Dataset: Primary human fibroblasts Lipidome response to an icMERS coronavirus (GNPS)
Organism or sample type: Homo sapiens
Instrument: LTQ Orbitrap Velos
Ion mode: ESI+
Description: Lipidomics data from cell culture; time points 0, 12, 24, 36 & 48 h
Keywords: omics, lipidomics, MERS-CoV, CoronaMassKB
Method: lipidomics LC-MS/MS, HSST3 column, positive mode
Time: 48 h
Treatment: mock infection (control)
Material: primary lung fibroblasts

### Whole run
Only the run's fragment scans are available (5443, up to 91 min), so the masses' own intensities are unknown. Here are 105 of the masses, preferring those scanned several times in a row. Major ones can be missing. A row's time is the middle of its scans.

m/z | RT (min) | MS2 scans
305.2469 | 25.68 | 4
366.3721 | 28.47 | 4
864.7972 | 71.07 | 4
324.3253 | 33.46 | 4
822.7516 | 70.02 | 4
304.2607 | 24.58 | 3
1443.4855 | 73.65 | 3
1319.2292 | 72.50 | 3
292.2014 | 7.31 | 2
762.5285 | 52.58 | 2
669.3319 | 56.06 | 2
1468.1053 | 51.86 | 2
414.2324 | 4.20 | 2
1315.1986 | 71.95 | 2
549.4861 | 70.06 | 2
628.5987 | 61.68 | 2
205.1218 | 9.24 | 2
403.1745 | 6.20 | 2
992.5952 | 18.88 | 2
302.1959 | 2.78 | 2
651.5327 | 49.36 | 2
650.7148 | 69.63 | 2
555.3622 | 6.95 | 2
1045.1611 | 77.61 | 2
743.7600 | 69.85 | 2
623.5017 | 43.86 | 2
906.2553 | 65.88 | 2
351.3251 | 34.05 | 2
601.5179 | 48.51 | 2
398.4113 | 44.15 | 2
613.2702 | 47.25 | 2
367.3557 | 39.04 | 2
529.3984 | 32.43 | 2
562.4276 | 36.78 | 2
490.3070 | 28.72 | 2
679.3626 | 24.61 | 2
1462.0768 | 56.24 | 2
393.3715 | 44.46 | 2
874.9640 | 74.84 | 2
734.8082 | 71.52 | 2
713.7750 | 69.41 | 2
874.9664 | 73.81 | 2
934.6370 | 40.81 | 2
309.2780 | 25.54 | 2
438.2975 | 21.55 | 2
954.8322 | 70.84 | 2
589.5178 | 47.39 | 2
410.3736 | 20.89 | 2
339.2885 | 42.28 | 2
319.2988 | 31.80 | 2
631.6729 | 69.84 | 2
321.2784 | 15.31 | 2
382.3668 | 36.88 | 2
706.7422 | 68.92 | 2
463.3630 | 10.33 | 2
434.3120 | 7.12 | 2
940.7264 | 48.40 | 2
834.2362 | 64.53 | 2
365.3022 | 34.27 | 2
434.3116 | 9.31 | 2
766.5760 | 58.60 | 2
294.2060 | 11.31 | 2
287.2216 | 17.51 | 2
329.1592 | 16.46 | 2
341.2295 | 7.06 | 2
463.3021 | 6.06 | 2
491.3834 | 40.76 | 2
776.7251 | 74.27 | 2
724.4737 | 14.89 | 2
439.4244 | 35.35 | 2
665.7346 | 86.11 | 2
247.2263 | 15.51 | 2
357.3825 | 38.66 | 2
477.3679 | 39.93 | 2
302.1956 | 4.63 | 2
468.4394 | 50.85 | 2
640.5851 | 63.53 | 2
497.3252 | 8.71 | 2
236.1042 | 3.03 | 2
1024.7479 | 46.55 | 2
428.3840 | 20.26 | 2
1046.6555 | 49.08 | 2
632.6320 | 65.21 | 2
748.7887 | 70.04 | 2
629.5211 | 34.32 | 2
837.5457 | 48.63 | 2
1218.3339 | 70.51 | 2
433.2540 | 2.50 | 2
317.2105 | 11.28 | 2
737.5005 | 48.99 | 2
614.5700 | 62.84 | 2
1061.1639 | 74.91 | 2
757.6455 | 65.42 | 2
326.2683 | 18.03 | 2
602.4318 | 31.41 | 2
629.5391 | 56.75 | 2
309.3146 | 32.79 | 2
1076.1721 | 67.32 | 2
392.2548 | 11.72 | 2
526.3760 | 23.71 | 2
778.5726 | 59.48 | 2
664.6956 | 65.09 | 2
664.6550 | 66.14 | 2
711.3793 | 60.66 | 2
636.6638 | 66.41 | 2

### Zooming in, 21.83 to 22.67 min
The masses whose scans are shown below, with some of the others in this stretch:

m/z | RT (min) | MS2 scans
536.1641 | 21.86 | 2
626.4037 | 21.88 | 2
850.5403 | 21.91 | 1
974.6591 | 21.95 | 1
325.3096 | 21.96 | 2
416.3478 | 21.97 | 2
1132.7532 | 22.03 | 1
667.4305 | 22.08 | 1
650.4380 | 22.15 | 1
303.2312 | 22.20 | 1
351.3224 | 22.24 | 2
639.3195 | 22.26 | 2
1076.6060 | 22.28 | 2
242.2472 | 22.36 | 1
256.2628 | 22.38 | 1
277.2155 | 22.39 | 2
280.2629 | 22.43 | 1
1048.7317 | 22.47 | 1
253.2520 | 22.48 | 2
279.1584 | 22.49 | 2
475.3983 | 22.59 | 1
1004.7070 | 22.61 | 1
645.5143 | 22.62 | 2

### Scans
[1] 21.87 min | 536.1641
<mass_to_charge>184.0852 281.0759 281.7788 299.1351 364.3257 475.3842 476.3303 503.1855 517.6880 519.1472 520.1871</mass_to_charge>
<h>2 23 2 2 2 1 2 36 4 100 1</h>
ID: Likely siloxane background ion. A better scan would help confirm this. Estimated probability 0.93.

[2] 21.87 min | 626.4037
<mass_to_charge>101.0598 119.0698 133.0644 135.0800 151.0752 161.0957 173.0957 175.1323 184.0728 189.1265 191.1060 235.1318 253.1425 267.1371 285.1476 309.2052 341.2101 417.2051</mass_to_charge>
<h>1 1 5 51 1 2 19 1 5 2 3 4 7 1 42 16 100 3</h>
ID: C37H56NO7+; most likely C37H52O7 as [M+NH4]+. No structure assigned. Estimated probability 0.95. Class: Benzene and substituted derivatives.
Assigned peaks:
133.0644 C9H9O+
135.0800 C9H11O+
173.0957 C12H13O+
253.1425 C14H21O4+
285.1476 C18H21O3+
309.2052 C18H29O4+
341.2101 C22H29O3+

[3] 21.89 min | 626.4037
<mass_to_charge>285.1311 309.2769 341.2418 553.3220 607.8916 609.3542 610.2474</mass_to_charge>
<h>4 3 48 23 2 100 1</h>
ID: Composition C37H56NO7+; not identified further. A better scan would help confirm this. Much of the strong signal is not assigned to this ion.

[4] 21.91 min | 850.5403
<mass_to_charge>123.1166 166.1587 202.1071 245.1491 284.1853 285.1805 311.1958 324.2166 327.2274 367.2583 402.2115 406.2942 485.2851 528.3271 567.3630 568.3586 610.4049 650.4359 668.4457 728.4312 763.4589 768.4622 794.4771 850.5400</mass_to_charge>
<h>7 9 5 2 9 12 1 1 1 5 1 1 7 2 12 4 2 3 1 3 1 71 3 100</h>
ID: Low-mass fragments fit 166.1587 C11H20N+, 123.1166 C9H15+.

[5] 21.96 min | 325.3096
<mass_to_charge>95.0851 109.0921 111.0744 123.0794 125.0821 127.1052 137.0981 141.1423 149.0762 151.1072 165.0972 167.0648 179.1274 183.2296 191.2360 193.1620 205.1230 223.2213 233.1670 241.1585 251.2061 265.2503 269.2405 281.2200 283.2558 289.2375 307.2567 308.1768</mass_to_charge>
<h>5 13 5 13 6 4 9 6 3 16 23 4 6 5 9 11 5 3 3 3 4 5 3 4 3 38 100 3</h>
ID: Composition C21H41O2+; not identified further. A better scan would help confirm this. Much of the strong signal is not assigned to this ion.

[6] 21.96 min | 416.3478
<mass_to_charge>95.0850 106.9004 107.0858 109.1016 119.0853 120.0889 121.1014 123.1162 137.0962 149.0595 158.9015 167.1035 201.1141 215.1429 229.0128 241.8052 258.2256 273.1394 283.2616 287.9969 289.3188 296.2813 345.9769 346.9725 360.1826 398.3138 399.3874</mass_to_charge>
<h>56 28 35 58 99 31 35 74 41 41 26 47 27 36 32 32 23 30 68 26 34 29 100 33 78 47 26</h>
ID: Low-mass fragments fit 137.0962 C9H13O+, 123.1162 C9H15+, 121.1014 C9H13+, 119.0853 C9H11+, 109.1016 C8H13+, 107.0858 C8H11+, 95.0850 C7H11+.

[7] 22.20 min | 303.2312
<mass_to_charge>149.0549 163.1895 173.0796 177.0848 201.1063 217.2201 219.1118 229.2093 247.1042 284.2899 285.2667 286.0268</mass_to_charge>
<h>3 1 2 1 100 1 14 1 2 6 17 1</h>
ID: Composition C20H31O2+; not identified further. A better scan would help confirm this. Much of the strong signal is not assigned to this ion.

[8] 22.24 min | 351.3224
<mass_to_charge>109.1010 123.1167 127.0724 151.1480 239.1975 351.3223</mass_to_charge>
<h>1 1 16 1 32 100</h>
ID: C19H39N6+; most likely C19H38N6 as [M+H]+. No structure assigned. Estimated probability 0.80.
Assigned peaks:
239.1975 C11H23N6+
351.3223 C19H39N6+ precursor
Chance of each structure for C19H38N6 [M+H]+:
CC(C)(C)CC(C)(C)Nc1nc(N)nc(NC(C)(C)CC(C)(C)C)n1 (in silico) (0.18)
other (0.82)

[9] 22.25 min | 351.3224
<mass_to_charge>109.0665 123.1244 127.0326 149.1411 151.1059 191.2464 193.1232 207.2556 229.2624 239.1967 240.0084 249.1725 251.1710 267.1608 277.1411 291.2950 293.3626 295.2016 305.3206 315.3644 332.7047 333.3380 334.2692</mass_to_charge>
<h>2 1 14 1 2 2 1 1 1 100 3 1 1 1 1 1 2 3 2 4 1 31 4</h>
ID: C19H39N6+; most likely C19H38N6 as [M+H]+. No structure assigned. A better scan would help confirm this. Estimated probability 0.74.
Assigned peaks:
239.1967 C11H23N6+
Chance of each structure for C19H38N6 [M+H]+:
CC(C)(C)CC(C)(C)Nc1nc(N)nc(NC(C)(C)CC(C)(C)C)n1 (in silico) (0.13)
other (0.87)

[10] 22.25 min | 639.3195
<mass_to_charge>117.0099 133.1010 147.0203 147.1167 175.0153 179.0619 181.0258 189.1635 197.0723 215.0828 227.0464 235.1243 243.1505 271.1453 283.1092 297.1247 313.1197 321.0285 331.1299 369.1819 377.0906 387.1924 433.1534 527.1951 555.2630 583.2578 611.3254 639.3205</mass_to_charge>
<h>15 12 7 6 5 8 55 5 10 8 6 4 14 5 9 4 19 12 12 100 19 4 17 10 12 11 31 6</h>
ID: Mass differences fit CO to 611.3254, C4H8 to 583.2578. Low-mass fragments fit 147.1167 C11H15+, 133.1010 C10H13+.

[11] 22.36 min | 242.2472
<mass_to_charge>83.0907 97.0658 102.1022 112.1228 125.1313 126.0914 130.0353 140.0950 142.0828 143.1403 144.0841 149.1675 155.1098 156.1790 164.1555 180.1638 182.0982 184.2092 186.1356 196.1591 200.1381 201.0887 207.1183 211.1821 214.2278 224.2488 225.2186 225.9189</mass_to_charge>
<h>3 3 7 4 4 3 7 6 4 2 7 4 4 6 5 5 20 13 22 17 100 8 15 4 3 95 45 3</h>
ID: Tentative composition C15H32NO+. Much of the strong signal is not assigned to this ion.

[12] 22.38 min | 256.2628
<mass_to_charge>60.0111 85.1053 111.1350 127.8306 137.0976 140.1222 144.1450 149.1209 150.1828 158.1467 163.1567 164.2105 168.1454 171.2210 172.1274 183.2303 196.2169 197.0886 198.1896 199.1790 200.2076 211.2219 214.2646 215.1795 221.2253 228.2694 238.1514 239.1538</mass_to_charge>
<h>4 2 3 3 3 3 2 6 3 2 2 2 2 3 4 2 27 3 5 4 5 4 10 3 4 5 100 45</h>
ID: Tentative composition C16H34NO+. Much of the strong signal is not assigned to this ion.

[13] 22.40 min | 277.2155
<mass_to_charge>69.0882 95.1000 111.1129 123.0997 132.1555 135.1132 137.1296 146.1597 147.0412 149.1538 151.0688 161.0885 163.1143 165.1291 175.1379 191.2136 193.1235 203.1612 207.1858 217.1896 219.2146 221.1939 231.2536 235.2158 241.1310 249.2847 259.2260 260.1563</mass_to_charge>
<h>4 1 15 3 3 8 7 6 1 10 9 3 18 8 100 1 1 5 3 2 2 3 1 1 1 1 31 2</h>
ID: Composition C18H29O2+; not identified further. A better scan would help confirm this. Much of the strong signal is not assigned to this ion.

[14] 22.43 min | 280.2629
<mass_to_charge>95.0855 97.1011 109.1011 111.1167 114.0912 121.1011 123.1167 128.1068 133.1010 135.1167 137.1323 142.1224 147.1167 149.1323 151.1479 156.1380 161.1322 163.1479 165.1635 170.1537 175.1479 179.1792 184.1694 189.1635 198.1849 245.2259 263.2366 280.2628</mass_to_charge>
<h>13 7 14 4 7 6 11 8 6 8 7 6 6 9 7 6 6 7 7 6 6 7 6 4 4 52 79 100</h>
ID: Probably FA 18:2 amide, C18H33NO, as [M+H]+. Estimated probability 0.89.
Assigned peaks:
95.0855 C7H11+
97.1011 C7H13+
109.1011 C8H13+
111.1167 C8H15+
114.0912 C6H12NO+
121.1011 C9H13+
123.1167 C9H15+
128.1068 C7H14NO+
133.1010 C10H13+
135.1167 C10H15+
137.1323 C10H17+
142.1224 C8H16NO+
147.1167 C11H15+
149.1323 C11H17+
151.1479 C11H19+
156.1380 C9H18NO+
163.1479 C12H19+
165.1635 C12H21+
170.1537 C10H20NO+
179.1792 C13H23+
184.1694 C11H22NO+
198.1849 C12H24NO+
245.2259 C18H29+
263.2366 C18H31O+
280.2628 C18H34NO+ precursor

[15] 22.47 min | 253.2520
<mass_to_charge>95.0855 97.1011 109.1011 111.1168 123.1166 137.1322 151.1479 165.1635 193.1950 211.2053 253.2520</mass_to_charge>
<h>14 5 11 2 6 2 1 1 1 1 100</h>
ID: Composition C17H33O+; not identified further. Estimated probability 1.00.
Assigned peaks:
95.0855 C7H11+
97.1011 C7H13+
109.1011 C8H13+
111.1168 C8H15+
123.1166 C9H15+
137.1322 C10H17+
151.1479 C11H19+
165.1635 C12H21+
193.1950 C14H25+
211.2053 C14H27O+
253.2520 C17H33O+ precursor
Chance of each structure for C17H34O2 [M+H-H2O]+:
1-hydroxyheptadecan-4-one, CCCCCCCCCCCCCC(=O)CCCO (0.11)
2-hydroxyheptadecan-4-one, CCCCCCCCCCCCCC(=O)CC(C)O (0.09)
4-hydroxyheptadecan-6-one, CCCCCCCCCCCC(=O)CC(O)CCC (0.09)
FA 17:0, CCCCCCCCCCCCCCCCC(=O)O (0.05)
other (0.66)

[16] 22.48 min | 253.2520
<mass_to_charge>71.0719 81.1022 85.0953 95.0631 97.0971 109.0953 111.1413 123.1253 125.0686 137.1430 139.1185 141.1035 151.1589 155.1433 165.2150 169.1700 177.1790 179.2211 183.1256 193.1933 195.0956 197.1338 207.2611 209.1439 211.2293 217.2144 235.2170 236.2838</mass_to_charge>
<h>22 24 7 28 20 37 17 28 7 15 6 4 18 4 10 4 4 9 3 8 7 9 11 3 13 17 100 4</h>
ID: Composition C17H33O+; not identified further. A better scan would help confirm this. Much of the strong signal is not assigned to this ion.

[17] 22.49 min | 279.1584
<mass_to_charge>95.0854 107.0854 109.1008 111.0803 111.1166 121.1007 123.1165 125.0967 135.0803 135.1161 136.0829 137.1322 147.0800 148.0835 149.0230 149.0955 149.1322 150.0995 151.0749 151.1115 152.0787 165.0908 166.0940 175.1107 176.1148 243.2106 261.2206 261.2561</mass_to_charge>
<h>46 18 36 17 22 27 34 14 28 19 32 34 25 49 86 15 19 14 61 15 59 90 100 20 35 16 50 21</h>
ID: Composition C16H23O4+; not identified further. Estimated probability 0.99.
Assigned peaks:
95.0854 C7H11+
107.0854 C8H11+
109.1008 C8H13+
111.0803 C7H11O+
111.1166 C8H15+
121.1007 C9H13+
123.1165 C9H15+
125.0967 C8H13O+
135.0803 C9H11O+
135.1161 C10H15+
137.1322 C10H17+
147.0800 C10H11O+
149.0230 C8H5O3+
149.0955 C10H13O+
149.1322 C11H17+
151.0749 C9H11O2+
151.1115 C10H15O+
165.0908 C10H13O2+
175.1107 C12H15O+

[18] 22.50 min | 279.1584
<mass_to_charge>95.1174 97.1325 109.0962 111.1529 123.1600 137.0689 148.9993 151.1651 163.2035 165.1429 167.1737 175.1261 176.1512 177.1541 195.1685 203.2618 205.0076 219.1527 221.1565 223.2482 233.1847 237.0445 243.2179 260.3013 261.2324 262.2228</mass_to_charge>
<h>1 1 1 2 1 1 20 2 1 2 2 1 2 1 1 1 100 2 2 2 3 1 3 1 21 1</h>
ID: Composition C16H23O4+; not identified further. A better scan would help confirm this. Much of the strong signal is not assigned to this ion.

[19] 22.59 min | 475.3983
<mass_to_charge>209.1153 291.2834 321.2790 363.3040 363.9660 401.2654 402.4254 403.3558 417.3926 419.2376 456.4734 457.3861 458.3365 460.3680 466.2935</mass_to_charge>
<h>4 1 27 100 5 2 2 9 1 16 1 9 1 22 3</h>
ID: Formula candidates: C28H51N4O2+, score 0.16.

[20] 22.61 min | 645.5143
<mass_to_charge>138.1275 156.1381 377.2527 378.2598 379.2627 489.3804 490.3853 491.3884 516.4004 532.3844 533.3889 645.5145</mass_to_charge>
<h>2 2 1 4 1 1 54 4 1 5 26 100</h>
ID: Likely inorganic or metal-containing ion. A better scan would help confirm this. Estimated probability 0.75.

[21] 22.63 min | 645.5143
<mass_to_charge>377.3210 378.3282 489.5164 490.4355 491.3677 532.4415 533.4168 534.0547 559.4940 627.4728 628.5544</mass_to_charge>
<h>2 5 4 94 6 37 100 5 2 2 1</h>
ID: Likely inorganic or metal-containing ion. A better scan would help confirm this. Estimated probability 0.74.

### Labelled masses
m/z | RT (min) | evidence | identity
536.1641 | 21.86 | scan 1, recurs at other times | probably a siloxane background ion (perhaps background, or a peak's tail)
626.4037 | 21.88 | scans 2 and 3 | probably C37H52O7 [M+NH4]+
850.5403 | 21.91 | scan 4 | unlabelled
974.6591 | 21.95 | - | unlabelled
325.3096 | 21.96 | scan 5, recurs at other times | probably C21H41O2+ (the spectrum may be mixed) (perhaps background, or a peak's tail)
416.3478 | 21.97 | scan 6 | unlabelled
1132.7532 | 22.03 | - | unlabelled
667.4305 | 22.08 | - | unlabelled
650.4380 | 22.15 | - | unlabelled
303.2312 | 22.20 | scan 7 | probably C20H31O2+ (the spectrum may be mixed)
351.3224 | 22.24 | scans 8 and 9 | probably C19H38N6 [M+H]+
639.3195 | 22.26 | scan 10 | unlabelled
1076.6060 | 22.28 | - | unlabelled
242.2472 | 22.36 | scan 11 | tentatively C15H32NO+ (the spectrum may be mixed)
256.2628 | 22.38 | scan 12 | tentatively C16H34NO+ (the spectrum may be mixed)
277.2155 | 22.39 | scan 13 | probably C18H29O2+ (the spectrum may be mixed)
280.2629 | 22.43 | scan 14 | likely FA 18:2 amide, C18H33NO [M+H]+
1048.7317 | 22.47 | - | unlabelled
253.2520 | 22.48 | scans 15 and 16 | C17H33O+
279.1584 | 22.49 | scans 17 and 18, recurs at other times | C16H23O4+ (perhaps background, or a peak's tail)
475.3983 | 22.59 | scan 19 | unlabelled
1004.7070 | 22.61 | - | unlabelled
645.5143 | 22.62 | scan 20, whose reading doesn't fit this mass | unlabelled